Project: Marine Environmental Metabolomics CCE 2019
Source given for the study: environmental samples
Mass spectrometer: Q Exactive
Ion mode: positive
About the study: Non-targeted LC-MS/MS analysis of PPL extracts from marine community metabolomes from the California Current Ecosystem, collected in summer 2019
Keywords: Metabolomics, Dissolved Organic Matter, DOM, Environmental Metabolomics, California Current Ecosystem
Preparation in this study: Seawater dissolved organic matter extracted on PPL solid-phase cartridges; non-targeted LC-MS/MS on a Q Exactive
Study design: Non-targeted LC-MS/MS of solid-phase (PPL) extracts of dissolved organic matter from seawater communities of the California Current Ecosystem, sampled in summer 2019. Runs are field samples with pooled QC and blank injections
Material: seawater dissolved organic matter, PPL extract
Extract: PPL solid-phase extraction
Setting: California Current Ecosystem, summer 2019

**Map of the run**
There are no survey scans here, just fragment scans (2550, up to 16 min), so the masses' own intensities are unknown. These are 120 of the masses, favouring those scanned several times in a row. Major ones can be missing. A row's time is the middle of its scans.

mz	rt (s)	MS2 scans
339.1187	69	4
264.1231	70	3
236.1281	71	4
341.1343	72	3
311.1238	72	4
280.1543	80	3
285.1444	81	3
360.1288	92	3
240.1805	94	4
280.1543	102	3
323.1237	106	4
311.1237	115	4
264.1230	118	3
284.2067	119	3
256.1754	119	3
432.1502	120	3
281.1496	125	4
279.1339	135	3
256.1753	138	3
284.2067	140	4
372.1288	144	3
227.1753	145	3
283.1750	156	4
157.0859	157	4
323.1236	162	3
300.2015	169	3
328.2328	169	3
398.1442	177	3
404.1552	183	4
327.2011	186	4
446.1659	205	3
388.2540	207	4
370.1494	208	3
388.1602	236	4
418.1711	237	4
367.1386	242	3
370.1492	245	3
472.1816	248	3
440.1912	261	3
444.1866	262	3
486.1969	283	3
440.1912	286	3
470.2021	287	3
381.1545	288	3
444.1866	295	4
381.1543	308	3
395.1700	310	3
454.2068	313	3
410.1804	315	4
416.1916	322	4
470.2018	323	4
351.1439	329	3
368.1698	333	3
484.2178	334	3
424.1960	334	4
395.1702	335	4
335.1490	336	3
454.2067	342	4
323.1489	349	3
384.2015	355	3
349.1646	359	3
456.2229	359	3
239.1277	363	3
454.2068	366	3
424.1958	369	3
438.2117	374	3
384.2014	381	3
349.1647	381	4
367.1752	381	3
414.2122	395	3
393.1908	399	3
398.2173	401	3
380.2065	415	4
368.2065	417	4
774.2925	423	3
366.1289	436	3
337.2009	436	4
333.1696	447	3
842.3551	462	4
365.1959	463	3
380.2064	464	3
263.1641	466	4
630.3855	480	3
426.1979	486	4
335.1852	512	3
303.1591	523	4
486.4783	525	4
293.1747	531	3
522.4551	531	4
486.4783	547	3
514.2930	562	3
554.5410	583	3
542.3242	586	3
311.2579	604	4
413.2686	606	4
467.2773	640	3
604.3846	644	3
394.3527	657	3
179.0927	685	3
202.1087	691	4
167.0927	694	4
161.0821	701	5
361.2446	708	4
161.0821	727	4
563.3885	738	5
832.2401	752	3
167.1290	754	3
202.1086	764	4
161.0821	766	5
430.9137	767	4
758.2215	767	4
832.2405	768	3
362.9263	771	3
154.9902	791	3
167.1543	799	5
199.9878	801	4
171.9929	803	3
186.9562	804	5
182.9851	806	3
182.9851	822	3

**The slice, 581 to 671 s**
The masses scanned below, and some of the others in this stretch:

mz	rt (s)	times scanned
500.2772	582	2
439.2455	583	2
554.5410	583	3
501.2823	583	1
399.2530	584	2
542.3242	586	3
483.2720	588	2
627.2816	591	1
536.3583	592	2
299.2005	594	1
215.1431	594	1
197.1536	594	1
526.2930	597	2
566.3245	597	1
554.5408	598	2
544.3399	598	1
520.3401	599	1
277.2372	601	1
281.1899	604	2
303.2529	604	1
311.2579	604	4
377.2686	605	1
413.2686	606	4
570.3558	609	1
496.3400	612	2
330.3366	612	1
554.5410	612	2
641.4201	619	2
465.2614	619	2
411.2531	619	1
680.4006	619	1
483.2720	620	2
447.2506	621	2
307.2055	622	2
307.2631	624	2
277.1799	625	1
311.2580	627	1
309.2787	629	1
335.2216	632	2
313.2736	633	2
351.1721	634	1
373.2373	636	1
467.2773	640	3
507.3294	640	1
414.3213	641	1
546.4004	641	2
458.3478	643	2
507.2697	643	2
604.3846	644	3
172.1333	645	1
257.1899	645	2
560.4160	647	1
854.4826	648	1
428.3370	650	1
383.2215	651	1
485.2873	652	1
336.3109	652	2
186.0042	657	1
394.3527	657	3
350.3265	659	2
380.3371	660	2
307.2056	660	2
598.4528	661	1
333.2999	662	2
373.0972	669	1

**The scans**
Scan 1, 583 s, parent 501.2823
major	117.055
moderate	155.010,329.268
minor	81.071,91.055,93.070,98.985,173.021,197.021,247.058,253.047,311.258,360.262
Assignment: Tentatively the lipid LPG 16:0;O (C22H45O10P, [M+H]+).

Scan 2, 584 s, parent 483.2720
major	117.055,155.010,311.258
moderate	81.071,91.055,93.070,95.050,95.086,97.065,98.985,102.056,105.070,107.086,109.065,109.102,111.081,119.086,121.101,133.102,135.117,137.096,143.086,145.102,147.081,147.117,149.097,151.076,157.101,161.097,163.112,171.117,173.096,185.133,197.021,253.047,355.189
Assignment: Fragment formulas: 311.258 C19H35O3+, 253.047 C8H14O7P+, 155.010 C3H8O5P+, 117.055 C5H9O3+. Probably LPG 16:1, C22H43O9P, as [M+H]+.

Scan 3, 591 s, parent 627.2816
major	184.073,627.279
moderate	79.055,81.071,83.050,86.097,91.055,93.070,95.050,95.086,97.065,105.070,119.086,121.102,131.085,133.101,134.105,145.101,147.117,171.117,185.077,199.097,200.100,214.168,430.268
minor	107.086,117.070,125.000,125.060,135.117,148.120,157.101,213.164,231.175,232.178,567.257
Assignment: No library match. Formula: undetermined. Fragments with one fitting formula: 105.070 C8H9+, 95.050 C6H7O+, 91.055 C7H7+, 81.071 C6H9+, 79.055 C6H7+.

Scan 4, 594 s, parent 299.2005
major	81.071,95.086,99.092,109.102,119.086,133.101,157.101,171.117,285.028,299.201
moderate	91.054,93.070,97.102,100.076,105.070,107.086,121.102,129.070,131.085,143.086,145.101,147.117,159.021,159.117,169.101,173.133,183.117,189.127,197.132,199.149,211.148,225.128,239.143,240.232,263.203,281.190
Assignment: The ion is C20H27O2+.
Chance of each structure: CC(C=CC1=CCC2CC1C2(C)C)=CC=CC(C)=CC(=O)O as [M+H]+ 0.08; hydroxyretinoate, CC(C=CC1=C(C)C(O)CCC1(C)C)=CC=CC(C)=CC(=O)O as [M+H-H2O]+ 0.05; 3,4-didehydroretinoic acid, CC(C=CC1=C(C)C=CCC1(C)C)=CC=CC(C)=CC(=O)O as [M+H]+ 0.04; none of these 0.83

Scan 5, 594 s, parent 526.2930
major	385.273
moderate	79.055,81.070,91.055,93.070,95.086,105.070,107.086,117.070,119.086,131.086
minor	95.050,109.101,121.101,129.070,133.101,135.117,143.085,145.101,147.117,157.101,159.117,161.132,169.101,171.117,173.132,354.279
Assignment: Assigned product ions: 119.086 C9H11+, 105.070 C8H9+, 93.070 C7H9+, 91.055 C7H7+, 81.070 C6H9+, 79.055 C6H7+. lysophosphatidylethanolamine; LPE 22:6; C27H44NO7P; [M+H]+.

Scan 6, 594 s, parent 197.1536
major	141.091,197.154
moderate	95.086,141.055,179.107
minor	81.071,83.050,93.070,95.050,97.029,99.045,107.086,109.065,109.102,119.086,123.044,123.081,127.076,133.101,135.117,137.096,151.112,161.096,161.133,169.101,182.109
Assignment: The ion is C12H21O2+.

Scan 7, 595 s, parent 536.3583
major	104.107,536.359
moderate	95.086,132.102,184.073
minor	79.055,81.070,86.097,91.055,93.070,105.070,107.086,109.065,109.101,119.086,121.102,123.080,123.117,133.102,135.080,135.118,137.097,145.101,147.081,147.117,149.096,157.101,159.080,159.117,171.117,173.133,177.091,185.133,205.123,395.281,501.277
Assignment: The ion is C30H50NO7+.

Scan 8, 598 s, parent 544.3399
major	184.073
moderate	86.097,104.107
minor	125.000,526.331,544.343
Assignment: Fragments: 184.073 C5H15NO4P+, 104.107 C5H14NO+. Level 3: LPC 20:4 | C28H50NO7P | [M+H]+. The chain is known only by its carbons and double bonds.

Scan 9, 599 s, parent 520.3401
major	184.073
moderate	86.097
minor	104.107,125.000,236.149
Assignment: Lipid: LPC 18:2 (C26H50NO7P, [M+H]+).

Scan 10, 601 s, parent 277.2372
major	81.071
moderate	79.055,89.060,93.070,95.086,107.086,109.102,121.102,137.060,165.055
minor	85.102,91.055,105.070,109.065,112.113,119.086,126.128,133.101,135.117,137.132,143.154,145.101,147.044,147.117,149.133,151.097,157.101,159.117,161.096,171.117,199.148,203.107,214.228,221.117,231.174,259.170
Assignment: Likely formula C15H32O4 ([M+H]+, ion C15H33O4+).

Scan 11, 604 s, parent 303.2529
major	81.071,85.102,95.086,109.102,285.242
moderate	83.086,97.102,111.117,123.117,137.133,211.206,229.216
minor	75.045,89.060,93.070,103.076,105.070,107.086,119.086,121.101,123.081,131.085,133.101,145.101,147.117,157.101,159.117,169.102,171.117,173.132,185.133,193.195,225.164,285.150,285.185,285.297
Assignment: Assigned product ions: 285.242 C17H33O3+, 211.206 C14H27O+, 109.102 C8H13+, 95.086 C7H11+, 85.102 C6H13+, 81.071 C6H9+. Tentatively the lipid MG 14:0 (C17H34O4, [M+H]+).

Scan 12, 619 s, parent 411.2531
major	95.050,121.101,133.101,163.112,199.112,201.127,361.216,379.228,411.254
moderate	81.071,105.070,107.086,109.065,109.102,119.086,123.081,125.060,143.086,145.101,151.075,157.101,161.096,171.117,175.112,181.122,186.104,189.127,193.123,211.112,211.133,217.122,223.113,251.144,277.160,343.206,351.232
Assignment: Best ion formula, uncertain: C26H35O4+.

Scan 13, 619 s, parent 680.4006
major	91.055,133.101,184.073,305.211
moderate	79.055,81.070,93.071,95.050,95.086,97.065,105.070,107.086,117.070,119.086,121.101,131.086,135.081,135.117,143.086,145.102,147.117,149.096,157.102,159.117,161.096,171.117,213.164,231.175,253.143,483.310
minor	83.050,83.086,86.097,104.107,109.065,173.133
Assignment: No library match. Formula: undetermined. Fragments with one fitting formula: 147.117 C11H15+, 119.086 C9H11+, 105.070 C8H9+, 91.055 C7H7+, 81.070 C6H9+.

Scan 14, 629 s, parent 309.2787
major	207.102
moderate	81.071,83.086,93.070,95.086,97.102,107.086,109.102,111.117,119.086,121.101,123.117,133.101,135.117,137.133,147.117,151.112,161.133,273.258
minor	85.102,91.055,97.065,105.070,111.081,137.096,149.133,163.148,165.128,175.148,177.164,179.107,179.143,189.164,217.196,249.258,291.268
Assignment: Likely formula C20H36O2 ([M+H]+, ion C20H37O2+).

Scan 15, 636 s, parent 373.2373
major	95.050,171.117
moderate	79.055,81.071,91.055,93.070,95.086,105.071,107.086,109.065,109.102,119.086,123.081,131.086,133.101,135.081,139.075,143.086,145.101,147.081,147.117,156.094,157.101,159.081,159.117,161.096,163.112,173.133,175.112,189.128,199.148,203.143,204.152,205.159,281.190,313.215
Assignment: The ion is C23H33O4+.

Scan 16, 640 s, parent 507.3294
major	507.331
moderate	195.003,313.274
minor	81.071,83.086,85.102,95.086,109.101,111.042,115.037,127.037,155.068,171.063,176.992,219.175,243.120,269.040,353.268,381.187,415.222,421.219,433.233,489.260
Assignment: Best ion formula, uncertain: C27H48NaO7+. This ion alone may not settle the call.

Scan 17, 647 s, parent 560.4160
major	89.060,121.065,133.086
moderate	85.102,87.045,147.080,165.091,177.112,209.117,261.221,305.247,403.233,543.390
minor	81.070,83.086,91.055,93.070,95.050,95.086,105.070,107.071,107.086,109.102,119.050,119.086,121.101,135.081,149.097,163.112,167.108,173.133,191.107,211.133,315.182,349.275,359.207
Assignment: Fragments: 165.091 C10H13O2+, 121.065 C8H9O+. Likely formula C30H54O8 ([M+NH4]+, ion C30H58NO8+).

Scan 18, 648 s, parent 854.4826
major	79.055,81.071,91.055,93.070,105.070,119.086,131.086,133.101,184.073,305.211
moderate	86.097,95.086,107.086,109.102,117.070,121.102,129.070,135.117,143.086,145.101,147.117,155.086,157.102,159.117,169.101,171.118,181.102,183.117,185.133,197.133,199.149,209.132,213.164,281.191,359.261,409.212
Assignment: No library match. Formula: undetermined. Fragments with one fitting formula: 131.086 C10H11+, 105.070 C8H9+, 93.070 C7H9+, 91.055 C7H7+, 79.055 C6H7+.

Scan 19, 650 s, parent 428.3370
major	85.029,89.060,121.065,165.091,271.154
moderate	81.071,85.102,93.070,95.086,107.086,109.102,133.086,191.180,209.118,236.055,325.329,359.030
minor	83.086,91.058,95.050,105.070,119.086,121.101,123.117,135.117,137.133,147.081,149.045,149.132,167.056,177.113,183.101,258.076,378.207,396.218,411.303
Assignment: Likely formula C24H42O5 ([M+NH4]+, ion C24H46NO5+).

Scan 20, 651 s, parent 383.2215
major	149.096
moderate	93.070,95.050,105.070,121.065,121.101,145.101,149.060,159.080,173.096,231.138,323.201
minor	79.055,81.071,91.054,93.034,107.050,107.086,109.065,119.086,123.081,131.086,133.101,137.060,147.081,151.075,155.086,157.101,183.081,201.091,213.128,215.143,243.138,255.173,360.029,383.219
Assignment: Assigned ions: 173.096 C12H13O+, 159.080 C11H11O+, 149.096 C10H13O+, 149.060 C9H9O2+, 95.050 C6H7O+, 93.070 C7H9+. The ion is C24H31O4+.

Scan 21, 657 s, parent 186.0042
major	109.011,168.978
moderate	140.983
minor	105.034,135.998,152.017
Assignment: Assigned ions: 168.978 C7H5OS2+, 152.017 C7H6NOS+, 140.983 C6H5S2+, 109.011 C6H5S+. The ion is C7H8NOS2+.

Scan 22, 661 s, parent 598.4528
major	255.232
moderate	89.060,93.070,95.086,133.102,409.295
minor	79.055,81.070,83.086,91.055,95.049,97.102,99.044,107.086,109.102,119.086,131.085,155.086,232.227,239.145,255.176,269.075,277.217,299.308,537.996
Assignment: Best ion formula, uncertain: C30H64NO10+. The call may need more than this one scan.

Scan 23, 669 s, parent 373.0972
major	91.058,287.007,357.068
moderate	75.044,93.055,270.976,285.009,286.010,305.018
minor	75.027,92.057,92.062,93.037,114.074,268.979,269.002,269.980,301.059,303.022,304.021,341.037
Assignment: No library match. Formula: undetermined. Fragments with one fitting formula: 93.055 C3H9O3+, 75.044 C3H7O2+.

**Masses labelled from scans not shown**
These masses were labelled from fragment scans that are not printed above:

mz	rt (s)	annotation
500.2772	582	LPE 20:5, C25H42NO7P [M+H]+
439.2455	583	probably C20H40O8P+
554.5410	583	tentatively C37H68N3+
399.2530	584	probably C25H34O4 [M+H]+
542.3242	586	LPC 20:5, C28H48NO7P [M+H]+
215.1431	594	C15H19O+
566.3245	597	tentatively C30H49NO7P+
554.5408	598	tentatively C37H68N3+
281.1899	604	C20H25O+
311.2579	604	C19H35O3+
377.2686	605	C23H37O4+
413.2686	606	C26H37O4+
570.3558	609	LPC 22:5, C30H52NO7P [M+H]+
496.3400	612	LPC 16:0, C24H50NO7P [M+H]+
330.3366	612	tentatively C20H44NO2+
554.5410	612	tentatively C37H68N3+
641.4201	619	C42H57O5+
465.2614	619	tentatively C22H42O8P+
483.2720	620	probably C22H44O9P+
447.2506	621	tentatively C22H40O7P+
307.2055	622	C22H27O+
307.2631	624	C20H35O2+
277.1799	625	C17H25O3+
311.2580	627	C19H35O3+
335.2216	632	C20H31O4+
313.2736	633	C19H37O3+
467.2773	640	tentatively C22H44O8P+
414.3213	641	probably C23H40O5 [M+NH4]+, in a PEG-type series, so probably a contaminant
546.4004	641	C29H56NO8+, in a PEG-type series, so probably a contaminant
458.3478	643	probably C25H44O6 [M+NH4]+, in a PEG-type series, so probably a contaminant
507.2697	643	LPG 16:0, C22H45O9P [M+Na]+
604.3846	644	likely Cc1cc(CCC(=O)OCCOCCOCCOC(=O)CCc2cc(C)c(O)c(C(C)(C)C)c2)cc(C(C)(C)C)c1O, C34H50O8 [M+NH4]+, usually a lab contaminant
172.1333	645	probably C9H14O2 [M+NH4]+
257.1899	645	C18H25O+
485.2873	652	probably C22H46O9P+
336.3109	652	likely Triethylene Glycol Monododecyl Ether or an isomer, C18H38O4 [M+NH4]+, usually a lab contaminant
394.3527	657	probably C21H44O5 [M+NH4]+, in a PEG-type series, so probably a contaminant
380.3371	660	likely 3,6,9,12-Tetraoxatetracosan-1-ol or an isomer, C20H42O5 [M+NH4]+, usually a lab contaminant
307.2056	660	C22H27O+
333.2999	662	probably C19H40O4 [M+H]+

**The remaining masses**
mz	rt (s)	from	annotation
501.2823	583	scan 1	tentatively LPG 16:0;O, C22H45O10P [M+H]+
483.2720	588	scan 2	likely LPG 16:1, C22H43O9P [M+H]+
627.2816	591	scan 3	unlabelled
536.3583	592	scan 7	C30H50NO7+
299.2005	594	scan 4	C20H27O2+
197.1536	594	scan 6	C12H21O2+
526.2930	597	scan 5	LPE 22:6, C27H44NO7P [M+H]+
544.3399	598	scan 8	LPC 20:4, C28H50NO7P [M+H]+
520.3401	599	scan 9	LPC 18:2, C26H50NO7P [M+H]+
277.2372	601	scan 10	probably C15H32O4 [M+H]+
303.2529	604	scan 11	tentatively MG 14:0, C17H34O4 [M+H]+
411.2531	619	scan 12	tentatively C26H35O4+
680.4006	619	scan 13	unlabelled
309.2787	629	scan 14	probably C20H36O2 [M+H]+
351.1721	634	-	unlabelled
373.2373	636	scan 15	C23H33O4+
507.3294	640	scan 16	tentatively C27H48NaO7+
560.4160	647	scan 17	probably C30H54O8 [M+NH4]+
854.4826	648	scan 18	unlabelled
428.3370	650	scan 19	probably C24H42O5 [M+NH4]+
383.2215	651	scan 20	C24H31O4+
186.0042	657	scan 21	C7H8NOS2+
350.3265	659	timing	probably [M+NH4]+ of the molecule that gives 333.2999 (C19H40O4)
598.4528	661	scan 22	tentatively C30H64NO10+
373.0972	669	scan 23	unlabelled

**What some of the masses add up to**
- At 662 s, 2 masses probably come from one molecule, C19H40O4: 333.2999 [M+H]+ and 350.3265 [M+NH4]+.